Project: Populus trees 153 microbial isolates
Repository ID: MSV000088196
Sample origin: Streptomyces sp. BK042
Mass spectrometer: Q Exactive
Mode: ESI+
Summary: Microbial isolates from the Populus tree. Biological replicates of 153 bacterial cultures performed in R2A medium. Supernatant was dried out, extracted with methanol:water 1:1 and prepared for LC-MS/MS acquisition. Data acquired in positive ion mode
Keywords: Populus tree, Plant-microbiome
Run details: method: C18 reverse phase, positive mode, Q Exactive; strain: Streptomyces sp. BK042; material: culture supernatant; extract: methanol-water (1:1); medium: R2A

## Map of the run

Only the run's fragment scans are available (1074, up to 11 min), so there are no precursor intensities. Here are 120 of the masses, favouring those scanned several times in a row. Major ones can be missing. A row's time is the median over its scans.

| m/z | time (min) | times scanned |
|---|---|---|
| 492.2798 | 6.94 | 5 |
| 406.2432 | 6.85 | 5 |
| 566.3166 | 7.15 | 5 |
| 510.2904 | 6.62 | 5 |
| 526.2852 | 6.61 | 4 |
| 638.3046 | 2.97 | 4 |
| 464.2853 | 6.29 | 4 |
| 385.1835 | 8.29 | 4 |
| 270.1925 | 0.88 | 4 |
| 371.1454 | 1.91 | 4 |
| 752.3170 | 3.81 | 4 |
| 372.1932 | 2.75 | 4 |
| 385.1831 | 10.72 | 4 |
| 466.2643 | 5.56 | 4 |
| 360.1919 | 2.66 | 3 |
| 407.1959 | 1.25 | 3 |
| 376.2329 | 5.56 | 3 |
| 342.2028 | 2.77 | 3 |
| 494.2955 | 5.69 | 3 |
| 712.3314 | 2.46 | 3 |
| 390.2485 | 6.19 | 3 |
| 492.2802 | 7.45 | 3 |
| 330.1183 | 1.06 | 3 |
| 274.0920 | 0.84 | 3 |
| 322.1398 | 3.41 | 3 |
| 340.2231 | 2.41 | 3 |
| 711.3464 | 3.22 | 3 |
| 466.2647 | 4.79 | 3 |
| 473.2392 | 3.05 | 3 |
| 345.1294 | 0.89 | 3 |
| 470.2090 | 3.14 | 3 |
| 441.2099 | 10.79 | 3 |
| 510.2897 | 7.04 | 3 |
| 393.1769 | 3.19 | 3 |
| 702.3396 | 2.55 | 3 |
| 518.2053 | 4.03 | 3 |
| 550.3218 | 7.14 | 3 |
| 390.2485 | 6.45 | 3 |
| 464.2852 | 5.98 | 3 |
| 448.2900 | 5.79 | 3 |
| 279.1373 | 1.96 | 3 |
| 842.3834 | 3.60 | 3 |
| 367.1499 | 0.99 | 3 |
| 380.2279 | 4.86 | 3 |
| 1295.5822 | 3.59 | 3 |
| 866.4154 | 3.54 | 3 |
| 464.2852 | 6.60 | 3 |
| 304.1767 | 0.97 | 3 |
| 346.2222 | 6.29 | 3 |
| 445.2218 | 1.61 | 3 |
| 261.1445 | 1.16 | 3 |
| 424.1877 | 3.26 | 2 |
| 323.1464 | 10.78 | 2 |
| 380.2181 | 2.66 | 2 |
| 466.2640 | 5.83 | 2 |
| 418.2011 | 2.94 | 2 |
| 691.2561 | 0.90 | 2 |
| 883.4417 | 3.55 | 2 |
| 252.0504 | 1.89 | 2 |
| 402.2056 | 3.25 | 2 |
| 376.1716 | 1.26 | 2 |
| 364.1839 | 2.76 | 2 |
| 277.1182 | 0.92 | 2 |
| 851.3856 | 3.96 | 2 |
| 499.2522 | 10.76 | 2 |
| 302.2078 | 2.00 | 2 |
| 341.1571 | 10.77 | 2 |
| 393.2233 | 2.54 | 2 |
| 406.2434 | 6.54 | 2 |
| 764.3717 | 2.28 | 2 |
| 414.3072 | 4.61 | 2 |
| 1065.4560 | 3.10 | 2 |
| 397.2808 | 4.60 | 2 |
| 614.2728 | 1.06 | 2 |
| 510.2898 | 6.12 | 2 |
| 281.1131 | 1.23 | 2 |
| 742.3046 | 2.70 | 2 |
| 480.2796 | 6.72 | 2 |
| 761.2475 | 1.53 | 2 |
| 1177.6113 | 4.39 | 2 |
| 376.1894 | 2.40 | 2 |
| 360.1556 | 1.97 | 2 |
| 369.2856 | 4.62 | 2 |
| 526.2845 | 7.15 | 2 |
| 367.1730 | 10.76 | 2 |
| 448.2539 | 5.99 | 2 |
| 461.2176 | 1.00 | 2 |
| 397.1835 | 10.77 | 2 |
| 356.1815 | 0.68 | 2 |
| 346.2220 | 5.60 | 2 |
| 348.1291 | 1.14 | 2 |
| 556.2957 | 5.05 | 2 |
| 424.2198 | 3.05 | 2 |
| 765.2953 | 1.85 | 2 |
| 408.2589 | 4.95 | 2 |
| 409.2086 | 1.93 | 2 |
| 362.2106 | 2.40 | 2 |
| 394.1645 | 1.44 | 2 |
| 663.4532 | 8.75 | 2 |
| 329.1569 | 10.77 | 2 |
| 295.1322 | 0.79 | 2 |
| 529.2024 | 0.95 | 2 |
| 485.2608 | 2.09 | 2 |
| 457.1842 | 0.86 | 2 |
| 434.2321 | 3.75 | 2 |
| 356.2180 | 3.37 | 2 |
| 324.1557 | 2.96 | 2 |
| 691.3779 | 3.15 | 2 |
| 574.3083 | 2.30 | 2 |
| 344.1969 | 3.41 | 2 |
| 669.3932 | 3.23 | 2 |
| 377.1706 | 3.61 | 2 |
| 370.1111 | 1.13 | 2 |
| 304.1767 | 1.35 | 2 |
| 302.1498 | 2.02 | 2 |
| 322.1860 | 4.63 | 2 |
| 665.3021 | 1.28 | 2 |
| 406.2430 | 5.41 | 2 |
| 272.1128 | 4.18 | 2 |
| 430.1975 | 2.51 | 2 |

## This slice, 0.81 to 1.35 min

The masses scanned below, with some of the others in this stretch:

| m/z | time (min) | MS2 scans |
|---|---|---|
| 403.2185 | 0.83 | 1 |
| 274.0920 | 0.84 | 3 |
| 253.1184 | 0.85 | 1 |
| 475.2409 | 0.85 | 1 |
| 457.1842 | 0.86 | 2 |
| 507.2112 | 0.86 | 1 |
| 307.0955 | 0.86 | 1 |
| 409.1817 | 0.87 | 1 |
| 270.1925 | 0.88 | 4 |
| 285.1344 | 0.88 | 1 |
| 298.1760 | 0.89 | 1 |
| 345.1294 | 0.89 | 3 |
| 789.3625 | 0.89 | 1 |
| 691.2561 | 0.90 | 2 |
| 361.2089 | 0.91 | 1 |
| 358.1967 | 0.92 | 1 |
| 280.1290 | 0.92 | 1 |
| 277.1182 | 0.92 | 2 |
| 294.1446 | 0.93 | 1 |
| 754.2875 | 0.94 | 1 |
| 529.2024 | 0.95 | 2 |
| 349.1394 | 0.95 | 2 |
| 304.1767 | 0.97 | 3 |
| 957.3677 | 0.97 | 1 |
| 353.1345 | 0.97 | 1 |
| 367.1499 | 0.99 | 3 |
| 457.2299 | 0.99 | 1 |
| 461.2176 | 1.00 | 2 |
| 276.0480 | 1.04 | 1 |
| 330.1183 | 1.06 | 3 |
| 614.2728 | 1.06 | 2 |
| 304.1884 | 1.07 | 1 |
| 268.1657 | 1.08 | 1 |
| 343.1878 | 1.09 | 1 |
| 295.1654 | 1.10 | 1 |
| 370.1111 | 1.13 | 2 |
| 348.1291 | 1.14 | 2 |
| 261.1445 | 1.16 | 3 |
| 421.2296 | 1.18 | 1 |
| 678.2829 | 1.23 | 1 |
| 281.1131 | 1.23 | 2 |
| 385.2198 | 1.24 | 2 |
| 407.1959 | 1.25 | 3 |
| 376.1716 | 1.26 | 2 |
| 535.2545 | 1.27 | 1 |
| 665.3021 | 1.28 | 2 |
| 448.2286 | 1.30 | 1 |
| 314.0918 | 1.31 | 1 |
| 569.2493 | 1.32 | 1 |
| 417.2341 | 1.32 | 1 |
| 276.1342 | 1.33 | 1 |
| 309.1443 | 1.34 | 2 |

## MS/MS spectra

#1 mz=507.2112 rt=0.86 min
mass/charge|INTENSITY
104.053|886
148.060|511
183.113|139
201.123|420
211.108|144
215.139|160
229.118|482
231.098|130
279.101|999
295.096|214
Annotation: Best ion formula, uncertain: C20H35N4O9S+.
Peaks:
  231.098 = C9H15N2O5+
  229.118 = C10H17N2O4+
  215.139 = C10H19N2O3+
  211.108 = C10H15N2O3+
  201.123 = C9H17N2O3+
  183.113 = C9H15N2O2+
  148.060 = C5H10NO4+
  104.053 = C4H10NS+

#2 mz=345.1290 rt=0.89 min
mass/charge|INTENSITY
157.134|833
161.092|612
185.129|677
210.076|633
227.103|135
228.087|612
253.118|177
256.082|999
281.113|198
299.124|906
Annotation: Likely formula C14H20N2O8 ([M+H]+, ion C14H21N2O8+). Likely class: Carboxylic acids and derivatives.
Peaks:
  299.124 = C13H19N2O6+ (CH2O2 lost)
  281.113 = C13H17N2O5+ (CH2O2 + H2O lost)
  256.082 = C11H14NO6+ (C3H7NO2 lost)
  253.118 = C12H17N2O4+ (C2H4O4 lost)
  228.087 = C10H14NO5+
  227.103 = C10H15N2O4+
  210.076 = C10H12NO4+
  185.129 = C9H17N2O2+
  161.092 = C6H13N2O3+
  157.134 = C8H17N2O+

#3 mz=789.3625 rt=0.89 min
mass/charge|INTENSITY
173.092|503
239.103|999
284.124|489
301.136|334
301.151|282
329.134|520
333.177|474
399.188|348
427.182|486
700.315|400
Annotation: Low-mass fragments fit 173.092 C7H13N2O3+.

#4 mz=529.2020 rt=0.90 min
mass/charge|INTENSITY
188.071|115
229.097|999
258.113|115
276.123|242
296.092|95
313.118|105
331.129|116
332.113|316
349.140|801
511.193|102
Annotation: Likely formula C23H32N2O12 ([M+H]+, ion C23H33N2O12+).
Peaks:
  511.193 = C23H31N2O11+ (H2O lost)
  349.140 = C17H21N2O6+
  332.113 = C17H18NO6+
  331.129 = C17H19N2O5+
  276.123 = C15H18NO4+
  258.113 = C15H16NO3+
  229.097 = C13H13N2O2+
  188.071 = C11H10NO2+

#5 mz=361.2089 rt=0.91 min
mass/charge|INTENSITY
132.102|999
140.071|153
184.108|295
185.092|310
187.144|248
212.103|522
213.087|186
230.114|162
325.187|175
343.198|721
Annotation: Best ion formula, uncertain: C15H29N4O6+.
Peaks:
  343.198 = C15H27N4O5+ (H2O lost)
  325.187 = C15H25N4O4+ (2 H2O lost)
  230.114 = C9H16N3O4+
  213.087 = C9H13N2O4+
  212.103 = C9H14N3O3+
  187.144 = C9H19N2O2+
  185.092 = C8H13N2O3+
  184.108 = C8H14N3O2+
  140.071 = C7H10NO2+
  132.102 = C6H14NO2+

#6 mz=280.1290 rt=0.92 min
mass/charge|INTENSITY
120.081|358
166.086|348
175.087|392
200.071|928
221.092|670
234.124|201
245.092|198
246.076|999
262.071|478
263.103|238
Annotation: C13H17N3O4, [M+H]+: asparaginyl-phenylalanine or an isomer (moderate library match). NC(=O)CC(N)C(=O)NC(Cc1ccccc1)C(=O)O. Belongs to Carboxylic acids and derivatives.
Peaks:
  263.103 = C13H15N2O4+ (NH3 lost)
  245.092 = C13H13N2O3+ (H2O + NH3 lost)
  234.124 = C12H16N3O2+ (CH2O2 lost)
  221.092 = C11H13N2O3+ (C2H5NO lost)
  200.071 = C12H10NO2+
  175.087 = C10H11N2O+
  166.086 = C9H12NO2+
  120.081 = C8H10N+

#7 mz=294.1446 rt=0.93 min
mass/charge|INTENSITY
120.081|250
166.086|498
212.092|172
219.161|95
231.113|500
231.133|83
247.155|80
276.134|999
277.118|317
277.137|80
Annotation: Tentatively Gln-Phe, NC(=O)CCC(N)C(=O)NC(Cc1ccccc1)C(=O)O or a related isomer (C14H19N3O4, [M+H]+).
Peaks:
  277.118 = C14H17N2O4+ (NH3 lost)
  276.134 = C14H18N3O3+ (H2O lost)
  231.113 = C13H15N2O2+ (CH5NO2 lost)
  212.092 = C10H14NO4+ (C4H6N2 lost)
  166.086 = C9H12NO2+
  120.081 = C8H10N+
Ranked candidates for C14H19N3O4 [M+H]+:
  Gln-Phe, NC(=O)CCC(N)C(=O)NC(Cc1ccccc1)C(=O)O (36%)
  not listed (64%)

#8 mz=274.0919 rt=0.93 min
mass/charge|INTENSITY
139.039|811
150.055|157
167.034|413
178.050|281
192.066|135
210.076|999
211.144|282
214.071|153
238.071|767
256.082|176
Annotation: Likely formula C11H15NO7 ([M+H]+, ion C11H16NO7+). Likely class: Carboxylic acids and derivatives.
Peaks:
  256.082 = C11H14NO6+ (H2O lost)
  238.071 = C11H12NO5+ (2 H2O lost)
  214.071 = C9H12NO5+ (C2H4O2 lost)
  210.076 = C10H12NO4+ (CH2O2 + H2O lost)
  192.066 = C10H10NO3+
  178.050 = C9H8NO3+
  167.034 = C8H7O4+
  150.055 = C8H8NO2+
  139.039 = C7H7O3+

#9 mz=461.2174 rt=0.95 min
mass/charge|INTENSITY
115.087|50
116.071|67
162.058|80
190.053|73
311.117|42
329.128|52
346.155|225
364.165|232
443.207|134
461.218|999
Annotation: Tentative formulas, best first: C18H33N6O6S+, score 0.43; C26H29N4O4+, score 0.10. Neutral losses: H2O to 443.207. Low-mass fragments fit 116.071 C5H10NO2+, 115.087 C5H11N2O+.

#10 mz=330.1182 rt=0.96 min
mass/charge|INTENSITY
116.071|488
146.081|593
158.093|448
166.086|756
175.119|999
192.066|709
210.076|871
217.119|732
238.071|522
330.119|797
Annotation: Likely formula C14H19NO8 ([M+H]+, ion C14H20NO8+).
Peaks:
  330.119 = precursor
  238.071 = C11H12NO5+ (C3H8O3 lost)
  210.076 = C10H12NO4+
  192.066 = C10H10NO3+
  166.086 = C9H12NO2+
  146.081 = C6H12NO3+
  116.071 = C5H10NO2+

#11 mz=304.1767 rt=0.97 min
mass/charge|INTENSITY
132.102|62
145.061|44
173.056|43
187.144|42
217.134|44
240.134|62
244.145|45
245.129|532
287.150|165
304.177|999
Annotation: Tentatively N=C(N)NCCCC1NC(=O)C(Cc2ccccc2)NC1=O or a related isomer (C15H21N5O2, [M+H]+). Likely class: Carboxylic acids and derivatives.
Peaks:
  304.177 = precursor
  287.150 = C15H19N4O2+ (NH3 lost)
  245.129 = C14H17N2O2+ (CH5N3 lost)
  244.145 = C14H18N3O+ (CH4N2O lost)
  217.134 = C13H17N2O+ (C2H5N3O lost)
  187.144 = C9H19N2O2+
  132.102 = C6H14NO2+

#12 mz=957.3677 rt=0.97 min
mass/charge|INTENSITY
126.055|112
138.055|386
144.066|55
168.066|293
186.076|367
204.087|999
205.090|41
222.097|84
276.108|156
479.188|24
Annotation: Ion formula C38H61N4O24+; adduct and structure open. Likely class: Organooxygen compounds.
Peaks:
  276.108 = C11H18NO7+
  222.097 = C8H16NO6+
  204.087 = C8H14NO5+
  186.076 = C8H12NO4+
  168.066 = C8H10NO3+
  144.066 = C6H10NO3+
  138.055 = C7H8NO2+
  126.055 = C6H8NO2+
Ranked candidates:
  CC(=O)NC1C(OC2C(CO)OC(OC3C(CO)OC(OC4C5COC(O5)C(NC(C)=O)C4OC(C)C(=O)O)C(NC(C)=O)C3O)C(NC(C)=O)C2OC(C)C(=O)O)OC(CO)C(O)C1O as [M+H]+ (27%)
  opyranose, CC(=O)NC1C(OC2C(CO)OC(OC3C(CO)OC(OC4C(CO)OC(O)C(NC(C)=O)C4OC(C)C(=O)O)C(NC(C)=O)C3O)C(NC(C)=O)C2OC(C)C(=O)O)OC(CO)C(O)C1O as [M+H-H2O]+ (11%)
  CC(=O)NC1C(O)OC(CO)C(OC2OC(CO)C(OC3OC(CO)C(OC4OC(CO)C(O)C(OC(C)C(=O)O)C4NC(C)=O)C(O)C3NC(C)=O)C(OC(C)C(=O)O)C2NC(C)=O)C1O as [M+H-H2O]+ (8%)
  not listed (54%)

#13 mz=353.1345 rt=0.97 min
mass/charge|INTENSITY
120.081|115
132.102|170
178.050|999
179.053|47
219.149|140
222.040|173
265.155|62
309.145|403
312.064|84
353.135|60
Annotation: Likely formula C16H20N2O7 ([M+H]+, ion C16H21N2O7+). Likely class: Carboxylic acids and derivatives.
Peaks:
  353.135 = precursor
  309.145 = C15H21N2O5+ (CO2 lost)
  265.155 = C14H21N2O3+ (C2O4 lost)
  222.040 = C10H8NO5+
  219.149 = C13H19N2O+
  178.050 = C9H8NO3+
  132.102 = C6H14NO2+
  120.081 = C8H10N+

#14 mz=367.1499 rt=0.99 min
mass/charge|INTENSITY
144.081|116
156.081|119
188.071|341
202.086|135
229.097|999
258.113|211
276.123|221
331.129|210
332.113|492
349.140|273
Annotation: [M+H]+ of C17H22N2O7; probably 1-beta-D-Glucopyranosyl-L-tryptophan, NC(Cc1cn(C2OC(CO)C(O)C(O)C2O)c2ccccc12)C(=O)O or a near isomer.
Peaks:
  349.140 = C17H21N2O6+ (H2O lost)
  332.113 = C17H18NO6+ (H2O + NH3 lost)
  331.129 = C17H19N2O5+ (2 H2O lost)
  276.123 = C15H18NO4+ (C2H5NO3 lost)
  258.113 = C15H16NO3+
  229.097 = C13H13N2O2+
  202.086 = C12H12NO2+
  188.071 = C11H10NO2+
  156.081 = C11H10N+
  144.081 = C10H10N+

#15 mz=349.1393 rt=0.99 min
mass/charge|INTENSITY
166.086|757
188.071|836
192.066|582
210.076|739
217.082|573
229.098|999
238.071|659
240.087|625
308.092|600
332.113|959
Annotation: Comes out with scan 14, and together they fit one molecule, C17H22N2O7, as [M+H]+ there and [M+H-H2O]+ here. That would make the ion C17H21N2O6+.
Peaks:
  332.113 = C17H18NO6+ (NH3 lost)
  240.087 = C11H14NO5+
  238.071 = C11H12NO5+
  229.098 = C13H13N2O2+
  217.082 = C8H13N2O5+
  210.076 = C10H12NO4+
  192.066 = C10H10NO3+
  188.071 = C11H10NO2+
  166.086 = C9H12NO2+

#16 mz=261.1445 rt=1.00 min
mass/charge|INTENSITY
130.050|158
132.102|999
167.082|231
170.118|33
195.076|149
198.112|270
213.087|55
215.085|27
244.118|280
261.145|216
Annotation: [M+H]+ of C11H20N2O5; probably gamma-Glutamylleucine, CC(C)CC(NC(=O)CCC(N)C(=O)O)C(=O)O or a near isomer. Likely class: Carboxylic acids and derivatives.
Peaks:
  261.145 = precursor
  244.118 = C11H18NO5+ (NH3 lost)
  213.087 = C9H13N2O4+
  198.112 = C10H16NO3+ (CH5NO2 lost)
  195.076 = C9H11N2O3+
  167.082 = C8H11N2O2+
  132.102 = C6H14NO2+
  130.050 = C5H8NO3+
Ranked candidates for C11H20N2O5 [M+H]+:
  gamma-Glutamylleucine, CC(C)CC(NC(=O)CCC(N)C(=O)O)C(=O)O (28%)
  gamma-Glu-Ile, CCC(C)C(NC(=O)CCC(N)C(=O)O)C(=O)O (9%)
  not listed (63%)

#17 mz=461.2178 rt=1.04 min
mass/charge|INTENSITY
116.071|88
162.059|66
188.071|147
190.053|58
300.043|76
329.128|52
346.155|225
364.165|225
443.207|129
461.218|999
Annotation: Tentative formulas, best first: C26H29N4O4+, score 0.29. Neutral losses: H2O to 443.207. Low-mass fragments fit 116.071 C5H10NO2+.

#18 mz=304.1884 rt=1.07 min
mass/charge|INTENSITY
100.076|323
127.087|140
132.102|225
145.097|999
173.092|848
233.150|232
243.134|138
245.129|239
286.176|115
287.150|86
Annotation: Likely formula C13H25N3O5 ([M+H]+, ion C13H26N3O5+). Likely class: Polypeptides.
Peaks:
  286.176 = C13H24N3O4+ (H2O lost)
  243.134 = C11H19N2O4+ (C2H7NO lost)
  233.150 = C10H21N2O4+ (C3H5NO lost)
  173.092 = C7H13N2O3+
  145.097 = C6H13N2O2+
  132.102 = C6H14NO2+
  127.087 = C6H11N2O+
  100.076 = C5H10NO+
Ranked candidates for C13H25N3O5 [M+H]+:
  Ala-Thr-Leu, CC(C)CC(NC(=O)C(NC(=O)C(C)N)C(C)O)C(=O)O (10%)
  Thr-Ala-Leu, CC(C)CC(NC(=O)C(C)NC(=O)C(N)C(C)O)C(=O)O (6%)
  Ala-Thr-Ile, CCC(C)C(NC(=O)C(NC(=O)C(C)N)C(C)O)C(=O)O (4%)
  not listed (80%)

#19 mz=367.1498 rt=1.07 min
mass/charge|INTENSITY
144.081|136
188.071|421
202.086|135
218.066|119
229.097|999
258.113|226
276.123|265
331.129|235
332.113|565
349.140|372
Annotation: [M+H]+ of C17H22N2O7; probably 1-beta-D-Glucopyranosyl-L-tryptophan, NC(Cc1cn(C2OC(CO)C(O)C(O)C2O)c2ccccc12)C(=O)O or a near isomer.
Peaks:
  349.140 = C17H21N2O6+ (H2O lost)
  332.113 = C17H18NO6+ (H2O + NH3 lost)
  331.129 = C17H19N2O5+ (2 H2O lost)
  276.123 = C15H18NO4+ (C2H5NO3 lost)
  258.113 = C15H16NO3+
  229.097 = C13H13N2O2+
  218.066 = C8H12NO6+
  202.086 = C12H12NO2+
  188.071 = C11H10NO2+
  144.081 = C10H10N+

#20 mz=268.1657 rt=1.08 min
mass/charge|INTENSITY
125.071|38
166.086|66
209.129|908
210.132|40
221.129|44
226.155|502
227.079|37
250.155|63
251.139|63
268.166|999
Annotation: Likely formula C13H21N3O3 ([M+H]+, ion C13H22N3O3+). Likely class: Carboxylic acids and derivatives.
Peaks:
  268.166 = precursor
  251.139 = C13H19N2O3+ (NH3 lost)
  250.155 = C13H20N3O2+ (H2O lost)
  226.155 = C11H20N3O2+ (C2H2O lost)
  221.129 = C12H17N2O2+ (CH5NO lost)
  209.129 = C11H17N2O2+ (C2H5NO lost)
  166.086 = C9H12NO2+
  125.071 = C6H9N2O+
Ranked candidates for C13H21N3O3 [M+H]+:
  CC(=O)NCCCCC1NC(=O)C2CCCN2C1=O (in silico) (21%)
  not listed (79%)

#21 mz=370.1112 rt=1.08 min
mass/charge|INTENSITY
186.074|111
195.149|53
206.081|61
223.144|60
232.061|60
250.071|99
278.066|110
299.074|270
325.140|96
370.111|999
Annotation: Likely formula C14H21NO9 ([M+Na]+, ion C14H21NNaO9+). Another ion of the same compound would help confirm this.
Peaks:
  370.111 = precursor
  299.074 = C11H16NaO8+ (C3H5NO lost)
  278.066 = C13H12NO6+
  250.071 = C12H12NO5+
  232.061 = C12H10NO4+
  206.081 = C11H12NO3+
  186.074 = C6H13NNaO4+

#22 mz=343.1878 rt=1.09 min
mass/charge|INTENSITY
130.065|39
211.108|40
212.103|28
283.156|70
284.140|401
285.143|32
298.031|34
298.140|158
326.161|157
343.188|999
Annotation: Likely formula C17H22N6O2 ([M+H]+, ion C17H23N6O2+).
Peaks:
  343.188 = precursor
  326.161 = C17H20N5O2+ (NH3 lost)
  284.140 = C16H18N3O2+ (CH5N3 lost)
  283.156 = C16H19N4O+ (CH4N2O lost)
  130.065 = C9H8N+
Ranked candidates for C17H22N6O2 [M+H]+:
  NC(N)=NCCCC1NC(=O)C(Cc2c[nH]c3ccccc23)NC1=O (17%)
  not listed (83%)

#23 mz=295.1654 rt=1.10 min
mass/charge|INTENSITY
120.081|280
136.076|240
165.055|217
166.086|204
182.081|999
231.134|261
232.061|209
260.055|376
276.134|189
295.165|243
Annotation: Likely formula C15H22N2O4 ([M+H]+, ion C15H23N2O4+). Likely class: Carboxylic acids and derivatives.
Peaks:
  295.165 = precursor
  231.134 = C10H19N2O4+ (C5H4 lost)
  182.081 = C9H12NO3+
  166.086 = C9H12NO2+
  165.055 = C9H9O3+
  136.076 = C8H10NO+
  120.081 = C8H10N+

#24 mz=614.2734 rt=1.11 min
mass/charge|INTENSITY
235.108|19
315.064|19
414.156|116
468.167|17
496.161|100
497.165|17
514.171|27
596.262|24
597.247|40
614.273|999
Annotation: Tentative formulas, best first: C31H40N3O10+, score 0.11. Neutral losses: NH3 to 597.247, H2O to 596.262.

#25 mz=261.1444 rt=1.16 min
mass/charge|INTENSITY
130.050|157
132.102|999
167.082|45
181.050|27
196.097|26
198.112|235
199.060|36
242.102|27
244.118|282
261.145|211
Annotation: Tentatively gamma-Glutamylleucine, CC(C)CC(NC(=O)CCC(N)C(=O)O)C(=O)O or a related isomer (C11H20N2O5, [M+H]+). Likely class: Carboxylic acids and derivatives.
Peaks:
  261.145 = precursor
  244.118 = C11H18NO5+ (NH3 lost)
  198.112 = C10H16NO3+ (CH5NO2 lost)
  167.082 = C8H11N2O2+
  132.102 = C6H14NO2+
  130.050 = C5H8NO3+

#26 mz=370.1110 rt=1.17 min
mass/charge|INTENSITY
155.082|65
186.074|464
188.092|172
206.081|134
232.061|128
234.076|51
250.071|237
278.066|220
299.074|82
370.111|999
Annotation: Likely formula C14H21NO9 ([M+Na]+, ion C14H21NNaO9+). Another ion of the same compound would help confirm this.
Peaks:
  370.111 = precursor
  299.074 = C11H16NaO8+ (C3H5NO lost)
  278.066 = C13H12NO6+
  250.071 = C12H12NO5+
  234.076 = C12H12NO4+
  232.061 = C12H10NO4+
  206.081 = C11H12NO3+
  188.092 = C8H14NO4+
  186.074 = C6H13NNaO4+

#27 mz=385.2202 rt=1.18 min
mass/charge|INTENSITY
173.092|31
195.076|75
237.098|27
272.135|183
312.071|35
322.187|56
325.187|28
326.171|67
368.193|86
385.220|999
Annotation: Neutral losses: NH3 to 368.193. Low-mass fragments fit 173.092 C7H13N2O3+.

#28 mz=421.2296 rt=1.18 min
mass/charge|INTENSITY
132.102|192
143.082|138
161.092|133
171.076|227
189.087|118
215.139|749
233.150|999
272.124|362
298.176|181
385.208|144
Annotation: Likely formula C17H32N4O8 ([M+H]+, ion C17H33N4O8+).
Peaks:
  385.208 = C17H29N4O6+ (2 H2O lost)
  298.176 = C14H24N3O4+
  272.124 = C11H18N3O5+
  233.150 = C10H21N2O4+
  215.139 = C10H19N2O3+
  189.087 = C7H13N2O4+
  171.076 = C7H11N2O3+
  161.092 = C6H13N2O3+
  143.082 = C6H11N2O2+
  132.102 = C6H14NO2+
Ranked candidates for C17H32N4O8 [M+H]+:
  CC(C)CC(NC(=O)C(NC(=O)C(NC(=O)C(N)CO)C(C)O)C(C)O)C(=O)O (in silico) (11%)
  CCC(C)C(NC(=O)C(NC(=O)C(NC(=O)C(N)CO)C(C)O)C(C)O)C(=O)O (in silico) (5%)
  not listed (84%)

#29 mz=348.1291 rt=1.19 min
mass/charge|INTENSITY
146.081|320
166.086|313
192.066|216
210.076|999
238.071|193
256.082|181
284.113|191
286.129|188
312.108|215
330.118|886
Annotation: Comes out with scan 21, and together they fit one molecule, C14H21NO9, as [M+Na]+ there and [M+H]+ here. So this ion is probably C14H22NO9+.
Peaks:
  330.118 = C14H20NO8+ (H2O lost)
  312.108 = C14H18NO7+ (2 H2O lost)
  286.129 = C13H20NO6+ (CH2O3 lost)
  284.113 = C13H18NO6+ (CH2O2 + H2O lost)
  256.082 = C11H14NO6+ (C3H8O3 lost)
  238.071 = C11H12NO5+
  210.076 = C10H12NO4+
  166.086 = C9H12NO2+
  146.081 = C6H12NO3+

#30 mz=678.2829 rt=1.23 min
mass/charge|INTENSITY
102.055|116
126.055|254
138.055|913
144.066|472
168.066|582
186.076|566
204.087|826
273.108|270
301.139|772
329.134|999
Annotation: Likely formula C27H43N5O15 ([M+H]+, ion C27H44N5O15+).
Peaks:
  329.134 = C14H21N2O7+
  301.139 = C13H21N2O6+
  273.108 = C11H17N2O6+
  204.087 = C8H14NO5+
  186.076 = C8H12NO4+
  168.066 = C8H10NO3+
  144.066 = C6H10NO3+
  138.055 = C7H8NO2+
  126.055 = C6H8NO2+
  102.055 = C4H8NO2+

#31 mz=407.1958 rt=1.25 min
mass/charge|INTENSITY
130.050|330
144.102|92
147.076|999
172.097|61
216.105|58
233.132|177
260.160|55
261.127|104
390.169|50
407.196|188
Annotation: Likely formula C16H30N4O6S ([M+H]+, ion C16H31N4O6S+).
Peaks:
  407.196 = precursor
  390.169 = C16H28N3O6S+ (NH3 lost)
  261.127 = C11H21N2O3S+
  260.160 = C11H22N3O4+
  233.132 = C10H21N2O2S+
  216.105 = C10H18NO2S+
  172.097 = C8H14NO3+
  147.076 = C5H11N2O3+
  144.102 = C7H14NO2+
  130.050 = C5H8NO3+

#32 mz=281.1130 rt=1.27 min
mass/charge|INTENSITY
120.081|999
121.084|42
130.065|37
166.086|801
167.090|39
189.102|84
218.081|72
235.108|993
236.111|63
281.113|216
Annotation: [M+H]+ of C13H16N2O5; best candidate, uncertain: beta-aspartyl-phenylalanine, NC(CC(=O)NC(Cc1ccccc1)C(=O)O)C(=O)O.
Peaks:
  281.113 = precursor
  235.108 = C12H15N2O3+ (CH2O2 lost)
  218.081 = C12H12NO3+ (CH5NO2 lost)
  189.102 = C11H13N2O+ (C2H4O4 lost)
  166.086 = C9H12NO2+
  120.081 = C8H10N+
Ranked candidates for C13H16N2O5 [M+H]+:
  beta-aspartyl-phenylalanine, NC(CC(=O)NC(Cc1ccccc1)C(=O)O)C(=O)O (60%)
  Asp-Phe, NC(CC(=O)O)C(=O)NC(Cc1ccccc1)C(=O)O (5%)
  not listed (35%)

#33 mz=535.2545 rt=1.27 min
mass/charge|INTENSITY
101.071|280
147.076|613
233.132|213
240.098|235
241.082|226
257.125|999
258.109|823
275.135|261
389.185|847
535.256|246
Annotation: Tentative formulas, best first: C29H35N4O6+, score 0.24; C21H39N6O8S+, score 0.11. Low-mass fragments fit 147.076 C5H11N2O3+, 101.071 C4H9N2O+.

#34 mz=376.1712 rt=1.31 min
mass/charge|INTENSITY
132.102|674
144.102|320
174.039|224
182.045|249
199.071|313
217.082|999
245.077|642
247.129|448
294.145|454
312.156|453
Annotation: Likely formula C15H25N3O8 ([M+H]+, ion C15H26N3O8+).
Peaks:
  312.156 = C14H22N3O5+ (CH2O2 + H2O lost)
  294.145 = C14H20N3O4+
  247.129 = C10H19N2O5+
  245.077 = C9H13N2O6+
  217.082 = C8H13N2O5+
  199.071 = C8H11N2O4+
  182.045 = C8H8NO4+
  144.102 = C7H14NO2+
  132.102 = C6H14NO2+

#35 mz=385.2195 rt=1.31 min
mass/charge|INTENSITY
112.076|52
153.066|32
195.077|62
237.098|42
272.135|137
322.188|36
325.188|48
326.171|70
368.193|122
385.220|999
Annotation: Tentative formulas, best first: C16H29N6O5+, score 0.84. Top candidate: [M+H]+ of C16H28N6O5. Under C16H29N6O5+: assigned ions: 368.193 C16H26N5O5+, 326.171 C15H24N3O5+, 325.188 C15H25N4O4+, 322.188 C15H24N5O3+, 272.135 C10H18N5O4+, 237.098 C10H13N4O3+, 195.077 C9H11N2O3+, 153.066 C7H9N2O2+, 112.076 C6H10NO+. Neutral losses: NH3 to 368.193.

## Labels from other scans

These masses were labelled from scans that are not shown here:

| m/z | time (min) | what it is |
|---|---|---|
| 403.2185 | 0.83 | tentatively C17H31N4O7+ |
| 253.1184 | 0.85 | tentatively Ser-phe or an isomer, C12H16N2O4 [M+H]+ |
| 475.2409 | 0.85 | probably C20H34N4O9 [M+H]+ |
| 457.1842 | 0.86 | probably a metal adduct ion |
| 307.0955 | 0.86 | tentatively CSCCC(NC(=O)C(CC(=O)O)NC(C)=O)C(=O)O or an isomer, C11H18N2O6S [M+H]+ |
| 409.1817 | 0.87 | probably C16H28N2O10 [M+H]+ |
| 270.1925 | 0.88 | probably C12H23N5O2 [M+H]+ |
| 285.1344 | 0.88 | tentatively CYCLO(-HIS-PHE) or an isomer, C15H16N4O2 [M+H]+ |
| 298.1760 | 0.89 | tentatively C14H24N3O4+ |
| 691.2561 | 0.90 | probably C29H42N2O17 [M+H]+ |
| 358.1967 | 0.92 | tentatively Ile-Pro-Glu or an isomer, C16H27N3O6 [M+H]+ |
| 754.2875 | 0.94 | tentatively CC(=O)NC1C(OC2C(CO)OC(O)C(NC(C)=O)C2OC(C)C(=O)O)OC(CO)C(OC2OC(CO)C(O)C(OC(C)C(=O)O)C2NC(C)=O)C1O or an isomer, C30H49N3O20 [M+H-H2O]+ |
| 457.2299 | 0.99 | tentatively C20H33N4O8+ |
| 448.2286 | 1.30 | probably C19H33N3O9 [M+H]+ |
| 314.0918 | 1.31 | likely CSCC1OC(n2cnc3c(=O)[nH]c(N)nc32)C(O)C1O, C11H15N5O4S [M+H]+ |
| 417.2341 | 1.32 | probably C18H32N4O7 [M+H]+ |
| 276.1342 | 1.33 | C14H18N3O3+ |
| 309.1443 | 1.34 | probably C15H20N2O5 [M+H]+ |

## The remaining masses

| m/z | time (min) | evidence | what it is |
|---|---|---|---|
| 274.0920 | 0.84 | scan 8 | probably C11H15NO7 [M+H]+ |
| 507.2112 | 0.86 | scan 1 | tentatively C20H35N4O9S+ |
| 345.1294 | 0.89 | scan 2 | probably C14H20N2O8 [M+H]+ |
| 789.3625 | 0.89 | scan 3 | unknown |
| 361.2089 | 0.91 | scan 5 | tentatively C15H29N4O6+ |
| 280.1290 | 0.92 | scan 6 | tentatively asparaginyl-phenylalanine or an isomer, C13H17N3O4 [M+H]+ |
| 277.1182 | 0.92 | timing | probably [M+H-NH3]+ of the molecule that gives 294.1446 (tentatively Gln-Phe or an isomer) |
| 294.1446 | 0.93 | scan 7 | tentatively Gln-Phe or an isomer, C14H19N3O4 [M+H]+ |
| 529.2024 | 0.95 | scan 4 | probably C23H32N2O12 [M+H]+ |
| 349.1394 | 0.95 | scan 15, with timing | probably [M+H-H2O]+ of the molecule that gives 367.1499 (likely 1-beta-D-Glucopyranosyl-L-tryptophan or an isomer) |
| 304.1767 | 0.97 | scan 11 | tentatively N=C(N)NCCCC1NC(=O)C(Cc2ccccc2)NC1=O or an isomer, C15H21N5O2 [M+H]+ |
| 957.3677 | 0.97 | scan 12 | C38H61N4O24+ |
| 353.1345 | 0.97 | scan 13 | probably C16H20N2O7 [M+H]+ |
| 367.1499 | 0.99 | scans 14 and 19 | likely 1-beta-D-Glucopyranosyl-L-tryptophan or an isomer, C17H22N2O7 [M+H]+ |
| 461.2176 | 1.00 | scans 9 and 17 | unknown |
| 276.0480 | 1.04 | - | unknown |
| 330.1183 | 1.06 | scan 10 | probably C14H19NO8 [M+H]+ |
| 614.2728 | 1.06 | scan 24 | unknown |
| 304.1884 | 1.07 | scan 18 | probably C13H25N3O5 [M+H]+ |
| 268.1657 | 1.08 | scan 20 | probably C13H21N3O3 [M+H]+ |
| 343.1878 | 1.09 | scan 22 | probably C17H22N6O2 [M+H]+ |
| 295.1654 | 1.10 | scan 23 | probably C15H22N2O4 [M+H]+ |
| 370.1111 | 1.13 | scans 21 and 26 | probably C14H21NO9 [M+Na]+ |
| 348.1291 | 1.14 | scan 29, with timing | probably [M+H]+ of the molecule that gives 370.1111 (C14H21NO9) |
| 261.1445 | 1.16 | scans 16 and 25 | likely gamma-Glutamylleucine or an isomer, C11H20N2O5 [M+H]+ |
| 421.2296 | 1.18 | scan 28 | probably C17H32N4O8 [M+H]+ |
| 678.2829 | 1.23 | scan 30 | probably C27H43N5O15 [M+H]+ |
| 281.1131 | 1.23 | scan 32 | tentatively beta-aspartyl-phenylalanine, C13H16N2O5 [M+H]+ |
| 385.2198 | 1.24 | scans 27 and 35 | unknown |
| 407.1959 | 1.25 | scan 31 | probably C16H30N4O6S [M+H]+ |
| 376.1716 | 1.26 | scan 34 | probably C15H25N3O8 [M+H]+ |
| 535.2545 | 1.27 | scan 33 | unknown |
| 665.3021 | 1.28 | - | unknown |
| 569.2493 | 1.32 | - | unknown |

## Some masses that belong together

- At 0.93 min, 2 masses probably come from one molecule, tentatively Gln-Phe or an isomer (C14H19N3O4): 294.1446 [M+H]+ and 277.1182 [M+H-NH3]+.
- At 0.99 min, 2 masses probably come from one molecule, likely 1-beta-D-Glucopyranosyl-L-tryptophan or an isomer (C17H22N2O7): 367.1499 [M+H]+ and 349.1394 [M+H-H2O]+.
- At 1.13 min, 2 masses probably come from one molecule, C14H21NO9: 370.1111 [M+Na]+ and 348.1291 [M+H]+.